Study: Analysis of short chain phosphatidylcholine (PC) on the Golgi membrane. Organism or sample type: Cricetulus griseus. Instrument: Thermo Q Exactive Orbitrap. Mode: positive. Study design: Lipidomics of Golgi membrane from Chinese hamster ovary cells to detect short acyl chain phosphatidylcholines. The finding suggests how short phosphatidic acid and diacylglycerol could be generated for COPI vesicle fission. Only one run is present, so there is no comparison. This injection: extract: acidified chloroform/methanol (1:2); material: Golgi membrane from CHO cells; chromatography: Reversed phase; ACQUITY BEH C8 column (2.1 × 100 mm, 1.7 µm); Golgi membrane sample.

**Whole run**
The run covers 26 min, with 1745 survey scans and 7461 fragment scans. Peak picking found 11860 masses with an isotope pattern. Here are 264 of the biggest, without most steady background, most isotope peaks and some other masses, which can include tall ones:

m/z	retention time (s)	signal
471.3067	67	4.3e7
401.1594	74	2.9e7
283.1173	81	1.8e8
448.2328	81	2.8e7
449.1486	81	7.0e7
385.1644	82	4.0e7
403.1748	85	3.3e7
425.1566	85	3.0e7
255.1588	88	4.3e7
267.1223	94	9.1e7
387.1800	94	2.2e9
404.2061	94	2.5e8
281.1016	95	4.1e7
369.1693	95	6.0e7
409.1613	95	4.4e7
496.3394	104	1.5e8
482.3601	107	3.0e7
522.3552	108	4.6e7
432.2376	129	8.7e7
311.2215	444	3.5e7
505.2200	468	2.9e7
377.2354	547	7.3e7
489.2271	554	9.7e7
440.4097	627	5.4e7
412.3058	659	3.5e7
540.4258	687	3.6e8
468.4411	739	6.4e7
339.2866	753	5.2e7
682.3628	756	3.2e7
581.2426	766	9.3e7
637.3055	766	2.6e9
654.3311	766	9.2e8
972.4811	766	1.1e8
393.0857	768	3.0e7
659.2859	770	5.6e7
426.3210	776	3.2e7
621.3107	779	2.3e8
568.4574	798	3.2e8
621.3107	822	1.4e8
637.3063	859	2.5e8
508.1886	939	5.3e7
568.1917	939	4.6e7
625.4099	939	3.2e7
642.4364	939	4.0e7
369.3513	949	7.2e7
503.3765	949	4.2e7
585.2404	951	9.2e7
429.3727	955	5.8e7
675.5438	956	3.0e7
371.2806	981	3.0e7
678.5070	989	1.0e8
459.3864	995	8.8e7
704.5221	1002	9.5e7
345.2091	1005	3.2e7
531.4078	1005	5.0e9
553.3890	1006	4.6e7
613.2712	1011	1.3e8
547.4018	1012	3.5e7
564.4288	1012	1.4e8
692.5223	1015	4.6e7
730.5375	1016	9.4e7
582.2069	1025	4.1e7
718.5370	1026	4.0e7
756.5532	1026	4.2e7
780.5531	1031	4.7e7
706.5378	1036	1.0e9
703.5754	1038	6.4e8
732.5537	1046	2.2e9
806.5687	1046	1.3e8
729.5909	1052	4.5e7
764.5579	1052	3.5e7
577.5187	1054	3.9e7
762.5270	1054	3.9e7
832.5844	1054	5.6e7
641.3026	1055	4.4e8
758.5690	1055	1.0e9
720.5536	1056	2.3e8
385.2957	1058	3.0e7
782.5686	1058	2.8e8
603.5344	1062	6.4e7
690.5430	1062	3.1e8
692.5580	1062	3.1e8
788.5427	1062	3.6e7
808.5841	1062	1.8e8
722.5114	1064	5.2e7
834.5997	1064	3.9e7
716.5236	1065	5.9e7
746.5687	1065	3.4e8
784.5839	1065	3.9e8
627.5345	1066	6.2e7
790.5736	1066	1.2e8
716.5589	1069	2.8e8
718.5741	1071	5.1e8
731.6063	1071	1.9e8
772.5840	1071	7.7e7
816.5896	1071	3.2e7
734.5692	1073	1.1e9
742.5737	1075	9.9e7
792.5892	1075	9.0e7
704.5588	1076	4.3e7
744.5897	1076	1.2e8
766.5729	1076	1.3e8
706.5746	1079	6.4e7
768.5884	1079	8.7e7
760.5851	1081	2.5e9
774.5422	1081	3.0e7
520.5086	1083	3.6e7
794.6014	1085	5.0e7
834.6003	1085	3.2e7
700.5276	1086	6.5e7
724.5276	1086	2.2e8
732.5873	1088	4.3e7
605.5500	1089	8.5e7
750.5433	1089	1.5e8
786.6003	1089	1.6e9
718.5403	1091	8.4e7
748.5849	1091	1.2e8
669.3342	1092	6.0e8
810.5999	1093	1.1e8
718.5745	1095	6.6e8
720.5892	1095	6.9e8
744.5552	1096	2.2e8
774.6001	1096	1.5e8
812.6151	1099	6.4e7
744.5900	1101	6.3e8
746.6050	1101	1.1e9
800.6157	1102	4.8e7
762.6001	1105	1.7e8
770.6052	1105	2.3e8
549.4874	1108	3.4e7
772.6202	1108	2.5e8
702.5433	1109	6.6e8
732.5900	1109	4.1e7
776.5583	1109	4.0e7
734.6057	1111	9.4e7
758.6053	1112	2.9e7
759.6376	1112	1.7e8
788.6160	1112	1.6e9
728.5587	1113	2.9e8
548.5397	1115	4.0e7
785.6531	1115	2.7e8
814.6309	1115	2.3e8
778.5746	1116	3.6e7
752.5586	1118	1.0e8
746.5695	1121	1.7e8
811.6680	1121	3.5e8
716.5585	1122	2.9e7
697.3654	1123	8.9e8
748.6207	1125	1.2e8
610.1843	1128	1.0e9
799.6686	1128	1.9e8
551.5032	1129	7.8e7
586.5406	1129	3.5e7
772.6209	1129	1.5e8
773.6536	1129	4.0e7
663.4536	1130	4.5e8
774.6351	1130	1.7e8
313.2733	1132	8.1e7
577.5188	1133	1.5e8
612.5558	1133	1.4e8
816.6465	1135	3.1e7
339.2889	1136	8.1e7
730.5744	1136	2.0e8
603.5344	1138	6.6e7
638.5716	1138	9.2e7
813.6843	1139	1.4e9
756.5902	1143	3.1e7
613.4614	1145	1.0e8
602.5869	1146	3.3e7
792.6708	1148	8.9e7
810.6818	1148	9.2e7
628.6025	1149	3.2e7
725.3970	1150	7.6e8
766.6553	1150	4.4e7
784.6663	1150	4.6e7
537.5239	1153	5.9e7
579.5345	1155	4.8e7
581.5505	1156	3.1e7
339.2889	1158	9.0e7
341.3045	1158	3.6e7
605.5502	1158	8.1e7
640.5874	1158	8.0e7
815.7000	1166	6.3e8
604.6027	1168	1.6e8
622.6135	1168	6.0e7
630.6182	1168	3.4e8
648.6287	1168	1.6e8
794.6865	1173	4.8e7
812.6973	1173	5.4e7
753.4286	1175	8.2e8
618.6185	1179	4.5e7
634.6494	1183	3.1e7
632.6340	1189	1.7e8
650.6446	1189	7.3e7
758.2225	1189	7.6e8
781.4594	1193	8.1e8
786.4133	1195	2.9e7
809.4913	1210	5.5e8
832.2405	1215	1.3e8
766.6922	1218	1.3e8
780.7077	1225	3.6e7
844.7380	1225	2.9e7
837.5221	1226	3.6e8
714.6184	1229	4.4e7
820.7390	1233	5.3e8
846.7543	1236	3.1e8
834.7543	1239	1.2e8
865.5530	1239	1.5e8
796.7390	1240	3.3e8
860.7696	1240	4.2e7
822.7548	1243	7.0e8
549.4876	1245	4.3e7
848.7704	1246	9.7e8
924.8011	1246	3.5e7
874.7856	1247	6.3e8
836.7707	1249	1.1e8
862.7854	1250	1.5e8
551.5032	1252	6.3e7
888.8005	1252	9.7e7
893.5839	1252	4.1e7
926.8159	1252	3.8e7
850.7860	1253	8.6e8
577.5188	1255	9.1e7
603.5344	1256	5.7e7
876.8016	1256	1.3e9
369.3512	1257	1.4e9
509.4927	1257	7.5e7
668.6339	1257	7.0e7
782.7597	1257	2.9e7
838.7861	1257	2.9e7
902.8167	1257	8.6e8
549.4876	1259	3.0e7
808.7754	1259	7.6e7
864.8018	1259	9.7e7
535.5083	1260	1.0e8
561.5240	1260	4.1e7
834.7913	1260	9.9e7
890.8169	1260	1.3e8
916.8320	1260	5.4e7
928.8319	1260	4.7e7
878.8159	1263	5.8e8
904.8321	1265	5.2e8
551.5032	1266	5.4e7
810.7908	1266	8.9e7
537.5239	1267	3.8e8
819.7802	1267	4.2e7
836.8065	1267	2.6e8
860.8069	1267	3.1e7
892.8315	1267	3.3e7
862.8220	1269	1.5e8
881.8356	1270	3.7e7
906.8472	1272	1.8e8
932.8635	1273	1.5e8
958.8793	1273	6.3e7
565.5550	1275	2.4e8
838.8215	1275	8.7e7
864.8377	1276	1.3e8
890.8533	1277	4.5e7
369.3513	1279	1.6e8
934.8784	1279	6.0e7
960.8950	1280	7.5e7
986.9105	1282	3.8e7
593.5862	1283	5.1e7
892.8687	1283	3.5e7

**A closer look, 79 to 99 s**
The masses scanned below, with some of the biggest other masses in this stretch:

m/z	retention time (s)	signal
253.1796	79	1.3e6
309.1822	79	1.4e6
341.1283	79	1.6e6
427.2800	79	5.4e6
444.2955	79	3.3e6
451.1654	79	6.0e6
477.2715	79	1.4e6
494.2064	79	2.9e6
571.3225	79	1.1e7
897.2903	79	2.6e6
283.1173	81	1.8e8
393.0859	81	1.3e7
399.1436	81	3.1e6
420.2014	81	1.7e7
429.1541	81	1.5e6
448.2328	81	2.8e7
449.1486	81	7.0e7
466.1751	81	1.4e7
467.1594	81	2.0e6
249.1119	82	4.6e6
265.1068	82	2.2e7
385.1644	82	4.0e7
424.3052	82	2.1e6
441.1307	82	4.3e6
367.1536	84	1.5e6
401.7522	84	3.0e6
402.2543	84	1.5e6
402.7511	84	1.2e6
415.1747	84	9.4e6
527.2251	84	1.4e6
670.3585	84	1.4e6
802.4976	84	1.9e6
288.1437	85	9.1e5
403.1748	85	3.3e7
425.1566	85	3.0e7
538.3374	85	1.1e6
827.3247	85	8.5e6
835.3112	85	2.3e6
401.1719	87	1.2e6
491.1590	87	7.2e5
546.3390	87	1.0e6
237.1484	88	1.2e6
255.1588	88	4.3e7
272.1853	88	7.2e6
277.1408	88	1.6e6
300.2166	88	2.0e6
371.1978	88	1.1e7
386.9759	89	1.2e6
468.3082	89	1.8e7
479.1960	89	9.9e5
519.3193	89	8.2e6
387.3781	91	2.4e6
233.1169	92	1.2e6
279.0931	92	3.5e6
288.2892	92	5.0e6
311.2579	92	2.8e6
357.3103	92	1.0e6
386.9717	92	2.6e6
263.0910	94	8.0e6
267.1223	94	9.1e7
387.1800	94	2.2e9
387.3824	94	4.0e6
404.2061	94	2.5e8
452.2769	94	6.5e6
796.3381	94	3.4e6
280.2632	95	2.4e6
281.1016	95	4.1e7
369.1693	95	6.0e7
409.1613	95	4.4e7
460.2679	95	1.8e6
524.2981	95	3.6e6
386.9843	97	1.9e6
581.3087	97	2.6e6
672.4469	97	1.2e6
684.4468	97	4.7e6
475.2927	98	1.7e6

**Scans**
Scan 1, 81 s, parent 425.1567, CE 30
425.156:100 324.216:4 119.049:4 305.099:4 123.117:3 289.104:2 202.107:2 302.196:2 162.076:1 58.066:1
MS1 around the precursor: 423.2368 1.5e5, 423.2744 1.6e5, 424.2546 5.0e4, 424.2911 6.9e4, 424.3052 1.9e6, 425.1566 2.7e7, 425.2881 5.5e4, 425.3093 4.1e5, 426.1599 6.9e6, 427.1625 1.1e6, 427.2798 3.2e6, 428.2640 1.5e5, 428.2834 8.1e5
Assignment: Best ion formula, uncertain: C22H26NaO7+.

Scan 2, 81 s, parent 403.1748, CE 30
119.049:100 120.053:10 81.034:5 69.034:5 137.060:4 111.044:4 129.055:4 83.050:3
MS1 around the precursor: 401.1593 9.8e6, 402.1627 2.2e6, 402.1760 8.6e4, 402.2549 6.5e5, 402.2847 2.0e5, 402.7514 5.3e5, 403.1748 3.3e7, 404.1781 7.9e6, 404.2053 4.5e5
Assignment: Elutes with scan 1, and together they fit one molecule, C22H26O7, as [M+Na]+ there and [M+H]+ here. The ion is then C22H27O7+.
Annotated peaks: 137.060 = C8H9O2+; 119.049 = C8H7O+; 111.044 = C6H7O2+; 81.034 = C5H5O+; 69.034 = C4H5O+
Chance of each structure for C22H26O7 [M+H]+: Cc1ccc(C2OC3COC(c4ccc(CO)cc4)OC3C(C(O)CO)O2)cc1 (in silico), p=6%; Cc1ccc(C2OCC3OC(c4ccc(CO)cc4)OC(C(O)CO)C3O2)cc1 (in silico), p=4%; Cc1ccc(C(=O)OCC(O)C(O)C(O)C2COC(c3ccc(C)cc3)O2)cc1 (in silico), p=4%; other, p=86%

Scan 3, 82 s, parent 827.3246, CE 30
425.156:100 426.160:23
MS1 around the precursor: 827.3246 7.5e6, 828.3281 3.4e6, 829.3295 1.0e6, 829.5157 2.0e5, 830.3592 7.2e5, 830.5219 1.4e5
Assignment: Comes out with scan 2, and the two masses fit one molecule, C22H26O7, as [M+H]+ there and [2M+Na]+ here. That would make the ion C44H52NaO14+.
Annotated peaks: 425.156 = C31H21O2+

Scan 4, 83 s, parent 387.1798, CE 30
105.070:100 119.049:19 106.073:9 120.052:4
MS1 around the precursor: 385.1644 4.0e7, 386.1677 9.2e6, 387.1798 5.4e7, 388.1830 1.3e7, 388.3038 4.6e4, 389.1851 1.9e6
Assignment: Likely formula C22H26O6 ([M+H]+, ion C22H27O6+).
Annotated peaks: 119.049 = C8H7O+; 105.070 = C8H9+
Chance of each structure for C22H26O6 [M+H]+: Cc1ccc(C2OC3COC(c4ccc(C)cc4)OC3C(C(O)CO)O2)cc1, p=41%; other, p=59%

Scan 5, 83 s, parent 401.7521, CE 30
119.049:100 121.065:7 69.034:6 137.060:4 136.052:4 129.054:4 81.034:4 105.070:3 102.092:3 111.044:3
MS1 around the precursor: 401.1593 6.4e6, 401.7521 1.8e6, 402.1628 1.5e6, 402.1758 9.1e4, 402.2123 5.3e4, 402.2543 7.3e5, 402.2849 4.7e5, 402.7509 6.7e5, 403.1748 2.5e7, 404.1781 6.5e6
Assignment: Low-mass fragments fit 121.065 C8H9O+, 69.034 C4H5O+. The spectrum may be mixed.

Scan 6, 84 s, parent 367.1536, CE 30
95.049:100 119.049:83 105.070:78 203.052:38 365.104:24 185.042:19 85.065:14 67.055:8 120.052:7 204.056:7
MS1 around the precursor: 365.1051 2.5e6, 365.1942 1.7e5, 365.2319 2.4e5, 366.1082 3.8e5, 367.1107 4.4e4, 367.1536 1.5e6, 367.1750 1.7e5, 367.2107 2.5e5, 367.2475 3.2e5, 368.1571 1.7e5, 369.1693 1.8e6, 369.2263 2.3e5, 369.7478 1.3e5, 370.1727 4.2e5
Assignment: Best ion formula, uncertain: C22H23O5+.
Annotated peaks: 119.049 = C8H7O+; 105.070 = C8H9+; 95.049 = C6H7O+; 85.065 = C5H9O+; 67.055 = C5H7+

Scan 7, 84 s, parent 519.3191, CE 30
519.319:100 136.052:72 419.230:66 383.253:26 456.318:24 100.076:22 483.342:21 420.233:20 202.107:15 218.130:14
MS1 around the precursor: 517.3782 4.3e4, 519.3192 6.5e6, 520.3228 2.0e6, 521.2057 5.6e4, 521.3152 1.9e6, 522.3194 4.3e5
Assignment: Low-mass fragments fit 100.076 C5H10NO+.

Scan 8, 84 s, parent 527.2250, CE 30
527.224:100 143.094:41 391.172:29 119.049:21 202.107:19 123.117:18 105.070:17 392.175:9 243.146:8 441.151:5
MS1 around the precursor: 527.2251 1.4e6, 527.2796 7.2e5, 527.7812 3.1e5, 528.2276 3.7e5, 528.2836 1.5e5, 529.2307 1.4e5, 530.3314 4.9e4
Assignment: Low-mass fragments fit 105.070 C8H9+.

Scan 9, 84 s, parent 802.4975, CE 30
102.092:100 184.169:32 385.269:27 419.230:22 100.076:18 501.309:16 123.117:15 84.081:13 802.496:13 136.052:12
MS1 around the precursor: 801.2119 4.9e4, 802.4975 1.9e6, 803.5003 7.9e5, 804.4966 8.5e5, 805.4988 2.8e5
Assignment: Low-mass fragments fit 102.092 C5H12NO+, 100.076 C5H10NO+, 84.081 C5H10N+.

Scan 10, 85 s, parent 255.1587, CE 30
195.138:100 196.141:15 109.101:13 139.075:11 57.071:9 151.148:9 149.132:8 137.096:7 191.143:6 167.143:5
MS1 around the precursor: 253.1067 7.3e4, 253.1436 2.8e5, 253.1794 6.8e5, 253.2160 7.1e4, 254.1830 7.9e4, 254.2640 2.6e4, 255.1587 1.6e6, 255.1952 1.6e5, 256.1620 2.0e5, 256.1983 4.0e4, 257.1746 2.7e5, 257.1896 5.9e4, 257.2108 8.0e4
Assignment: Composition C14H23O4+; not identified further.
Annotated peaks: 195.138 = C12H19O2+ (loss of C2H4O2); 191.143 = C13H19O+ (loss of CH2O2 + H2O); 167.143 = C11H19O+ (loss of C3H4O3); 151.148 = C11H19+; 149.132 = C11H17+; 139.075 = C8H11O2+; 137.096 = C9H13O+; 109.101 = C8H13+; 57.071 = C4H9+

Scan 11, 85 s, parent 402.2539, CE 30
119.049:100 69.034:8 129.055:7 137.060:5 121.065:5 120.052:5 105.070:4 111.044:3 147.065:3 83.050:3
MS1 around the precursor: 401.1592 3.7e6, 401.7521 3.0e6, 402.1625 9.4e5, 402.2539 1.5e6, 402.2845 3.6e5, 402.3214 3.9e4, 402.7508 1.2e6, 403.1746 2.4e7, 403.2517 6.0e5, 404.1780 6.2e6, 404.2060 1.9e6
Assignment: Low-mass fragments fit 129.055 C6H9O3+, 121.065 C8H9O+, 69.034 C4H5O+. The spectrum may be mixed.

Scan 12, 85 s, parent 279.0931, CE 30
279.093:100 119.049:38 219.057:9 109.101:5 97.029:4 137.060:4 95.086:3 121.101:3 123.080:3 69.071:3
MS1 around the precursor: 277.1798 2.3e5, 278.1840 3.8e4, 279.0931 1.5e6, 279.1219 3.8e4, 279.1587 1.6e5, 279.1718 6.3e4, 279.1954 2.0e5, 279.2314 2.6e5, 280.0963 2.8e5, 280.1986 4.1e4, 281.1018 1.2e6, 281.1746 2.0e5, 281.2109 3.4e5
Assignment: Best ion formula, uncertain: C18H16OP+. The call may need more than this one scan.

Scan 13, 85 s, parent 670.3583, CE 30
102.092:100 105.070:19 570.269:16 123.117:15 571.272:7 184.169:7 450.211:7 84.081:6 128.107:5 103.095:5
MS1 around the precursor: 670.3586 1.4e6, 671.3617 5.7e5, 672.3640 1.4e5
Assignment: Low-mass fragments fit 105.070 C8H9+, 102.092 C5H12NO+, 84.081 C5H10N+.

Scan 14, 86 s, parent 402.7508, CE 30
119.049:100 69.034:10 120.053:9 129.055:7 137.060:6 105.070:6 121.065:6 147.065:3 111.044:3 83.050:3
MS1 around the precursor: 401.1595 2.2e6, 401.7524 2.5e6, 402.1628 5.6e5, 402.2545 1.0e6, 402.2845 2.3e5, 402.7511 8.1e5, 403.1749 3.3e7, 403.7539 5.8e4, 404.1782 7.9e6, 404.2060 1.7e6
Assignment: Low-mass fragments fit 129.055 C6H9O3+, 121.065 C8H9O+, 105.070 C8H9+, 69.034 C4H5O+. The spectrum may be mixed.

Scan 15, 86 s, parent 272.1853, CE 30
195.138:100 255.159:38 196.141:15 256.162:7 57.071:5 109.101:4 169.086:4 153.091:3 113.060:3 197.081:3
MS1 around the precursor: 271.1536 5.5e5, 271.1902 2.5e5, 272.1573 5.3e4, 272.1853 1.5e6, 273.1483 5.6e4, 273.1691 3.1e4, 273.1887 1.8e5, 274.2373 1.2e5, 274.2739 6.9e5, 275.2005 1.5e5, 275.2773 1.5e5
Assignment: Comes out with scan 10, and together they fit one molecule, C14H22O4, as [M+H]+ there and [M+NH4]+ here. The ion is then C14H26NO4+.
Annotated peaks: 195.138 = C12H19O2+ (loss of C2H7NO2); 57.071 = C4H9+
Chance of each structure for C14H22O4 [M+NH4]+: CCC1(C(C)C)OC(=O)C(=C(C)OC(C)=O)C1C, p=17%; CC(C)(C)CC(C)(C)C1=CC(=O)OC1CC(=O)O, p=6%; CCC1(CC)OC(=O)C(=C(C)OC(C)=O)C1(C)C, p=5%; other, p=72%

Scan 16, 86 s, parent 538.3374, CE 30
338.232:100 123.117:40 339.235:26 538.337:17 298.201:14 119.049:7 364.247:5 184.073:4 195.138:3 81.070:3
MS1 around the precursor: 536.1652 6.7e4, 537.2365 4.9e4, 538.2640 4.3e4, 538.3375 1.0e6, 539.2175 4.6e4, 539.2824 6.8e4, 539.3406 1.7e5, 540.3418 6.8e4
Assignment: Formula candidates: C29H48NO8+, score 0.68. Assuming C29H48NO8+: fragments: 298.201 C16H28NO4+, 119.049 C8H7O+.

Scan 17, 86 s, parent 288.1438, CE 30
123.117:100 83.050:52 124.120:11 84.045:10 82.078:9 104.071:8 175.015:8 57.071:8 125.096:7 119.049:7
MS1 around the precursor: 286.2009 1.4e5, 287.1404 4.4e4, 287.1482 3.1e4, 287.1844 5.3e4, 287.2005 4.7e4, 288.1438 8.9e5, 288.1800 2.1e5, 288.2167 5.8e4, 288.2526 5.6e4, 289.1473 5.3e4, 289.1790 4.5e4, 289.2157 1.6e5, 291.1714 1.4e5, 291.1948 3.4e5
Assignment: Best ion formula, uncertain: C13H22NO6+.
Annotated peaks: 125.096 = C8H13O+; 119.049 = C8H7O+; 104.071 = C4H10NO2+; 84.045 = C4H6NO+; 83.050 = C5H7O+; 57.071 = C4H9+

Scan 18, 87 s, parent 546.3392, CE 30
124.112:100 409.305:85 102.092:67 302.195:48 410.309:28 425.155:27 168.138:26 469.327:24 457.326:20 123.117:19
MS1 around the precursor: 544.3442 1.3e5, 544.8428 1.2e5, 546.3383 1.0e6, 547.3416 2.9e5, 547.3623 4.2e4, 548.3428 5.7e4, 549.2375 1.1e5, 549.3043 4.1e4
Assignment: Low-mass fragments fit 124.112 C8H14N+, 102.092 C5H12NO+.

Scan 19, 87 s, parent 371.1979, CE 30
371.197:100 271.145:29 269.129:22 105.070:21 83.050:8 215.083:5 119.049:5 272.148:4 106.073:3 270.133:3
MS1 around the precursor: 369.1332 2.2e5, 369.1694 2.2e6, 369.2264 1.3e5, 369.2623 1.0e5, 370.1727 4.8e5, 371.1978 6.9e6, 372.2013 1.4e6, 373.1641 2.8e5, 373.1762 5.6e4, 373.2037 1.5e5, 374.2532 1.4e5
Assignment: Low-mass fragments fit 105.070 C8H9+, 83.050 C5H7O+.

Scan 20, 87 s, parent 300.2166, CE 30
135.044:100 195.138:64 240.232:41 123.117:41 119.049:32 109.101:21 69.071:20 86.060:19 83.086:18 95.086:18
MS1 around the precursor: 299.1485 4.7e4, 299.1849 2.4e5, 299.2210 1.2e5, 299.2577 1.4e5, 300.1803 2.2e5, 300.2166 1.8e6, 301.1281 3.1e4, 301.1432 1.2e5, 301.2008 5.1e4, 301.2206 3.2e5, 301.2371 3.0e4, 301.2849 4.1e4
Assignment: Composition C16H30NO4+; not identified further.
Annotated peaks: 195.138 = C12H19O2+; 135.044 = C8H7O2+; 119.049 = C8H7O+; 109.101 = C8H13+; 95.086 = C7H11+; 86.060 = C4H8NO+; 83.086 = C6H11+; 69.071 = C5H9+
Chance of each structure for C16H26O4 [M+NH4]+: CC12CC(O)C3C(C)(C)C(O)CCC3(C)C1CC(=O)O2, p=14%; other, p=86%

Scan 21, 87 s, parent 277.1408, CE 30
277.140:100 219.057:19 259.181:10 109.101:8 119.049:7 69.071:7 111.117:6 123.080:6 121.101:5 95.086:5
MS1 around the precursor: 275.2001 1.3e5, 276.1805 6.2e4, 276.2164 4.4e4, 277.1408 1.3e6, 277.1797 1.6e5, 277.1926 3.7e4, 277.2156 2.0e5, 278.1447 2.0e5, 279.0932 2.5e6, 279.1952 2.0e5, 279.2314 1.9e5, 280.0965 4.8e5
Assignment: Elutes with scan 15, and the two masses fit one molecule, C14H22O4, as [M+NH4]+ there and [M+Na]+ here. So this ion is probably C14H22NaO4+.
Annotated peaks: 277.140 = C14H22NaO4+ (precursor); 123.080 = C8H11O+; 121.101 = C9H13+; 119.049 = C8H7O+; 111.117 = C8H15+; 109.101 = C8H13+; 95.086 = C7H11+; 69.071 = C5H9+

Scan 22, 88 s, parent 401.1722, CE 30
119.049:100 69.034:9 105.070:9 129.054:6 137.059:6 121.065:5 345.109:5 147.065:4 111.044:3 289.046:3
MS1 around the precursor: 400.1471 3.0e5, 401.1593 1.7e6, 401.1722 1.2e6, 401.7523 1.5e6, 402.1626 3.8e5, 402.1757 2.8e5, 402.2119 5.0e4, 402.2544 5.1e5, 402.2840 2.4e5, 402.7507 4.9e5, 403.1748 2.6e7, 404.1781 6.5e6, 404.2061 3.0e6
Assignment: Low-mass fragments fit 105.070 C8H9+, 69.034 C4H5O+. The spectrum may be mixed.

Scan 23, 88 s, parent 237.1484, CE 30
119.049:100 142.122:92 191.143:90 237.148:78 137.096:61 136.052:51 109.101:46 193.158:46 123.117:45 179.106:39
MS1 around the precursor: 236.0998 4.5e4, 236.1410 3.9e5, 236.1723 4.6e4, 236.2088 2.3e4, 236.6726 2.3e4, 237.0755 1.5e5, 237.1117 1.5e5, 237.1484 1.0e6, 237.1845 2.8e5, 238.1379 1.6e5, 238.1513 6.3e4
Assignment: Likely formula C14H20O3 ([M+H]+, ion C14H21O3+).
Annotated peaks: 237.148 = C14H21O3+ (precursor); 193.158 = C13H21O+ (loss of CO2); 191.143 = C13H19O+ (loss of CH2O2); 179.106 = C11H15O2+ (loss of C3H6O); 137.096 = C9H13O+; 136.052 = C8H8O2+•; 119.049 = C8H7O+; 109.101 = C8H13+

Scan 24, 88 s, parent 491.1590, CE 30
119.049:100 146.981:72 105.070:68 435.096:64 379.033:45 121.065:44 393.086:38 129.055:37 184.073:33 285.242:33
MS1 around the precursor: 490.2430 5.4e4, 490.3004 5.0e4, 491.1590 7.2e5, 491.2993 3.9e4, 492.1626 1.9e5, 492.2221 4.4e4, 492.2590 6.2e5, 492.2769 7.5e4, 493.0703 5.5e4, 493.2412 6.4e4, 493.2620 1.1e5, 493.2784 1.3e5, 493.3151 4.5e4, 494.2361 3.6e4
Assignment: Mass differences fit C4H8 to 435.096. Low-mass fragments fit 129.055 C6H9O3+, 121.065 C8H9O+, 105.070 C8H9+.

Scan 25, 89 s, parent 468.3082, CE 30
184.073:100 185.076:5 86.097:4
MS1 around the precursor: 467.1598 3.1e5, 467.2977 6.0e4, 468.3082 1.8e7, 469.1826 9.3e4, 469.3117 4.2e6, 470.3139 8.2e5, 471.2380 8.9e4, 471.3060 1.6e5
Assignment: Composition C22H47NO7P+; not identified further. Class: Glycerophospholipids.
Annotated peaks: 184.073 = C5H15NO4P+

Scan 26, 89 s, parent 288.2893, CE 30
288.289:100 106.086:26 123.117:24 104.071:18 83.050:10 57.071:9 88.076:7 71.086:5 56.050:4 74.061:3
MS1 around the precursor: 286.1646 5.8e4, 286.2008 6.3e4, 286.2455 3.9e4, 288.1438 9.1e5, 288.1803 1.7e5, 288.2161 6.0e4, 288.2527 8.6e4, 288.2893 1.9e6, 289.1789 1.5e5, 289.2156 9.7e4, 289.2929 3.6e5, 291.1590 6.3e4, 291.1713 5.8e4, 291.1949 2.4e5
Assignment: Best ion formula, uncertain: C17H38NO2+.
Annotated peaks: 288.289 = C17H38NO2+ (precursor); 106.086 = C4H12NO2+; 104.071 = C4H10NO2+; 88.076 = C4H10NO+; 83.050 = C5H7O+; 74.061 = C3H8NO+; 71.086 = C5H11+; 57.071 = C4H9+; 56.050 = C3H6N+
Chance of each structure for C17H34O2 [M+NH4]+: FA 17:0, CCCCCCCCCCCCCCCCC(=O)O, p=26%; Methyl hexadecanoate, CCCCCCCCCCCCCCCC(=O)OC, p=19%; other, p=55%

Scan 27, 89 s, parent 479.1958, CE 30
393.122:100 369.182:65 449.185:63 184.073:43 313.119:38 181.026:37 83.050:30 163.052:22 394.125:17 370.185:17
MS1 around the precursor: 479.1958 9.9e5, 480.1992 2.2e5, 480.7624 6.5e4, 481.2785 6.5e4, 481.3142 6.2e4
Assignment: Low-mass fragments fit 83.050 C5H7O+.

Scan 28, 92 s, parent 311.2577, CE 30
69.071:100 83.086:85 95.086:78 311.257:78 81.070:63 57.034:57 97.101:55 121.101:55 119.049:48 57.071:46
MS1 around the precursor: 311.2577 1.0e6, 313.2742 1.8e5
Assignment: Composition C19H35O3+; not identified further. Possibly formed in the source.
Annotated peaks: 311.257 = C19H35O3+ (precursor); 121.101 = C9H13+; 119.049 = C8H7O+; 97.101 = C7H13+; 95.086 = C7H11+; 83.086 = C6H11+; 81.070 = C6H9+; 69.071 = C5H9+; 57.071 = C4H9+; 57.034 = C3H5O+

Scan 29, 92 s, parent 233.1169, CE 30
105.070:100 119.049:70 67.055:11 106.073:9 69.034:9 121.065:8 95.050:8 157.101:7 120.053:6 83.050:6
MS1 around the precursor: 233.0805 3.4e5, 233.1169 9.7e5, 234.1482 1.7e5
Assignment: Likely formula C14H16O3 ([M+H]+, ion C14H17O3+).
Annotated peaks: 157.101 = C12H13+ (loss of C2H4O3); 121.065 = C8H9O+; 119.049 = C8H7O+; 105.070 = C8H9+; 95.050 = C6H7O+; 83.050 = C5H7O+; 69.034 = C4H5O+; 67.055 = C5H7+

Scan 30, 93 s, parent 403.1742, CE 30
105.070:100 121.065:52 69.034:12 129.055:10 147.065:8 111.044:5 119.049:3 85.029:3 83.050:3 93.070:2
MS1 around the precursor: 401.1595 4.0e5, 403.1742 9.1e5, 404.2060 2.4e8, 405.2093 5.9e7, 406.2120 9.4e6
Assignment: Appears at about the same time as scan 1, and the two masses fit one molecule, C22H26O7, as [M+Na]+ there and [M+H]+ here. Without that clue: Low-mass fragments fit 129.055 C6H9O3+, 121.065 C8H9O+, 105.070 C8H9+, 69.034 C4H5O+.

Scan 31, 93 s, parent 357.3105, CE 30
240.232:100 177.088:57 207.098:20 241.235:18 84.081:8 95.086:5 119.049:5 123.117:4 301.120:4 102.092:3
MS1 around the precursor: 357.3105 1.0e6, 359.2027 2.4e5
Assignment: Composition C20H41N2O3+; not identified further.

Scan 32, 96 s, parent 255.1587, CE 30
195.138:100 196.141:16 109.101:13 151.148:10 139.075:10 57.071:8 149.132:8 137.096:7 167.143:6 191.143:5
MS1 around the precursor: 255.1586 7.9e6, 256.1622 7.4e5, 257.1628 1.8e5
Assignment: Elutes with scan 15, and the two masses fit one molecule, C14H22O4, as [M+NH4]+ there and [M+H]+ here. That would make the ion C14H23O4+.
Annotated peaks: 195.138 = C12H19O2+ (loss of C2H4O2); 191.143 = C13H19O+ (loss of CH2O2 + H2O); 167.143 = C11H19O+ (loss of C3H4O3); 151.148 = C11H19+; 149.132 = C11H17+; 139.075 = C8H11O2+; 137.096 = C9H13O+; 109.101 = C8H13+; 57.071 = C4H9+

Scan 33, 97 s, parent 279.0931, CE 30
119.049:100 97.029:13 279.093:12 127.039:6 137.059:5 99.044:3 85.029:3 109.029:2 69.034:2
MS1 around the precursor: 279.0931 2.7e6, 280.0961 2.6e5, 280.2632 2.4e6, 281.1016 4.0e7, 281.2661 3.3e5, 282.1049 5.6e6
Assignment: Low-mass fragments fit 127.039 C6H7O3+.

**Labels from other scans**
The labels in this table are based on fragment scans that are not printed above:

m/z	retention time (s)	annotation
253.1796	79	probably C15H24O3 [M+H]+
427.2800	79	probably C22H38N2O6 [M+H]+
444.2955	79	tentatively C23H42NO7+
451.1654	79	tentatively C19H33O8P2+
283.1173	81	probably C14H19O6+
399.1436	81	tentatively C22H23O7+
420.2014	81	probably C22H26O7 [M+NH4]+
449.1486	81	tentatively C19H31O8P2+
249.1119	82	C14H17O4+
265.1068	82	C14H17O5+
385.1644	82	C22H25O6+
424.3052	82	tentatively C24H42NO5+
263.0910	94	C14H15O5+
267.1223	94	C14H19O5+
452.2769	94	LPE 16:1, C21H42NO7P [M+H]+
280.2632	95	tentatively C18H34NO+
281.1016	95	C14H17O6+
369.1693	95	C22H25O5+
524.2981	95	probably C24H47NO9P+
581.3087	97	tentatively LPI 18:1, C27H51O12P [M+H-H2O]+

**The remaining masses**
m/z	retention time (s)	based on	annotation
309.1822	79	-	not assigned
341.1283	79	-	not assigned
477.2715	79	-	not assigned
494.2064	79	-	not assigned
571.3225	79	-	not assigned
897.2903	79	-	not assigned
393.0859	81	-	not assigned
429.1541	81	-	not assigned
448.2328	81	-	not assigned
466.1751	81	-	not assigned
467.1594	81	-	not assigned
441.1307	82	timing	probably [M+K]+ of the molecule that gives 403.1748 (C22H26O7)
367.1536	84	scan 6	tentatively C22H23O5+
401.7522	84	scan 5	not assigned
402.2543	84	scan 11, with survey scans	probably an isotope peak of 401.7522
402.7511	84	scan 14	not assigned
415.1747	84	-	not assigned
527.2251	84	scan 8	not assigned
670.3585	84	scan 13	not assigned
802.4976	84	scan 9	not assigned
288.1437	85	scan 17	tentatively C13H22NO6+
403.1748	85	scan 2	probably C22H26O7 [M+H]+
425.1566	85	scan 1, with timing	probably [M+Na]+ of the molecule that gives 403.1748 (C22H26O7)
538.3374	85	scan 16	not assigned
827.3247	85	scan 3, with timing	probably [2M+Na]+ of the molecule that gives 403.1748 (C22H26O7)
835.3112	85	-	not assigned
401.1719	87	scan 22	not assigned
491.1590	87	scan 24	not assigned
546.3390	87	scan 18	not assigned
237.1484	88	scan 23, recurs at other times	probably C14H20O3 [M+H]+ (perhaps background, or a peak's tail)
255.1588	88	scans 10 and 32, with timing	probably [M+H]+ of the molecule that gives 272.1853 (C14H22O4)
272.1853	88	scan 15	probably C14H22O4 [M+NH4]+
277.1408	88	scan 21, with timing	probably [M+Na]+ of the molecule that gives 272.1853 (C14H22O4)
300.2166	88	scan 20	C16H30NO4+
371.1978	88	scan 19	not assigned
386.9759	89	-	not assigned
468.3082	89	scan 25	C22H47NO7P+
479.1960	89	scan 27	not assigned
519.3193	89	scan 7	not assigned
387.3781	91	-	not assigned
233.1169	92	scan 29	probably C14H16O3 [M+H]+
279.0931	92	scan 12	tentatively C18H16OP+
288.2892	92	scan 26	tentatively C17H38NO2+
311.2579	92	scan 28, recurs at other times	C19H35O3+ (perhaps background, or a peak's tail)
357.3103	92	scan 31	probably C20H41N2O3+
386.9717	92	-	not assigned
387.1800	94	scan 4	probably C22H26O6 [M+H]+
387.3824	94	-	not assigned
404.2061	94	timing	probably [M+NH4]+ of the molecule that gives 387.1800 (C22H26O6)
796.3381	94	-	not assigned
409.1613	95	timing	probably [M+Na]+ of the molecule that gives 387.1800 (C22H26O6)
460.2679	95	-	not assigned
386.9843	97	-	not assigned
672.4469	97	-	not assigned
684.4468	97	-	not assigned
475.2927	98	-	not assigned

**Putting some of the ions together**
- At 85 s, 4 masses probably come from one molecule, C22H26O7: 403.1748 [M+H]+, 425.1566 [M+Na]+, 441.1307 [M+K]+ and 827.3247 [2M+Na]+.
- At 88 s, 3 masses probably come from one molecule, C14H22O4: 272.1853 [M+NH4]+, 255.1588 [M+H]+ and 277.1408 [M+Na]+.
- At 94 s, 3 masses probably come from one molecule, C22H26O6: 387.1800 [M+H]+, 409.1613 [M+Na]+ and 404.2061 [M+NH4]+.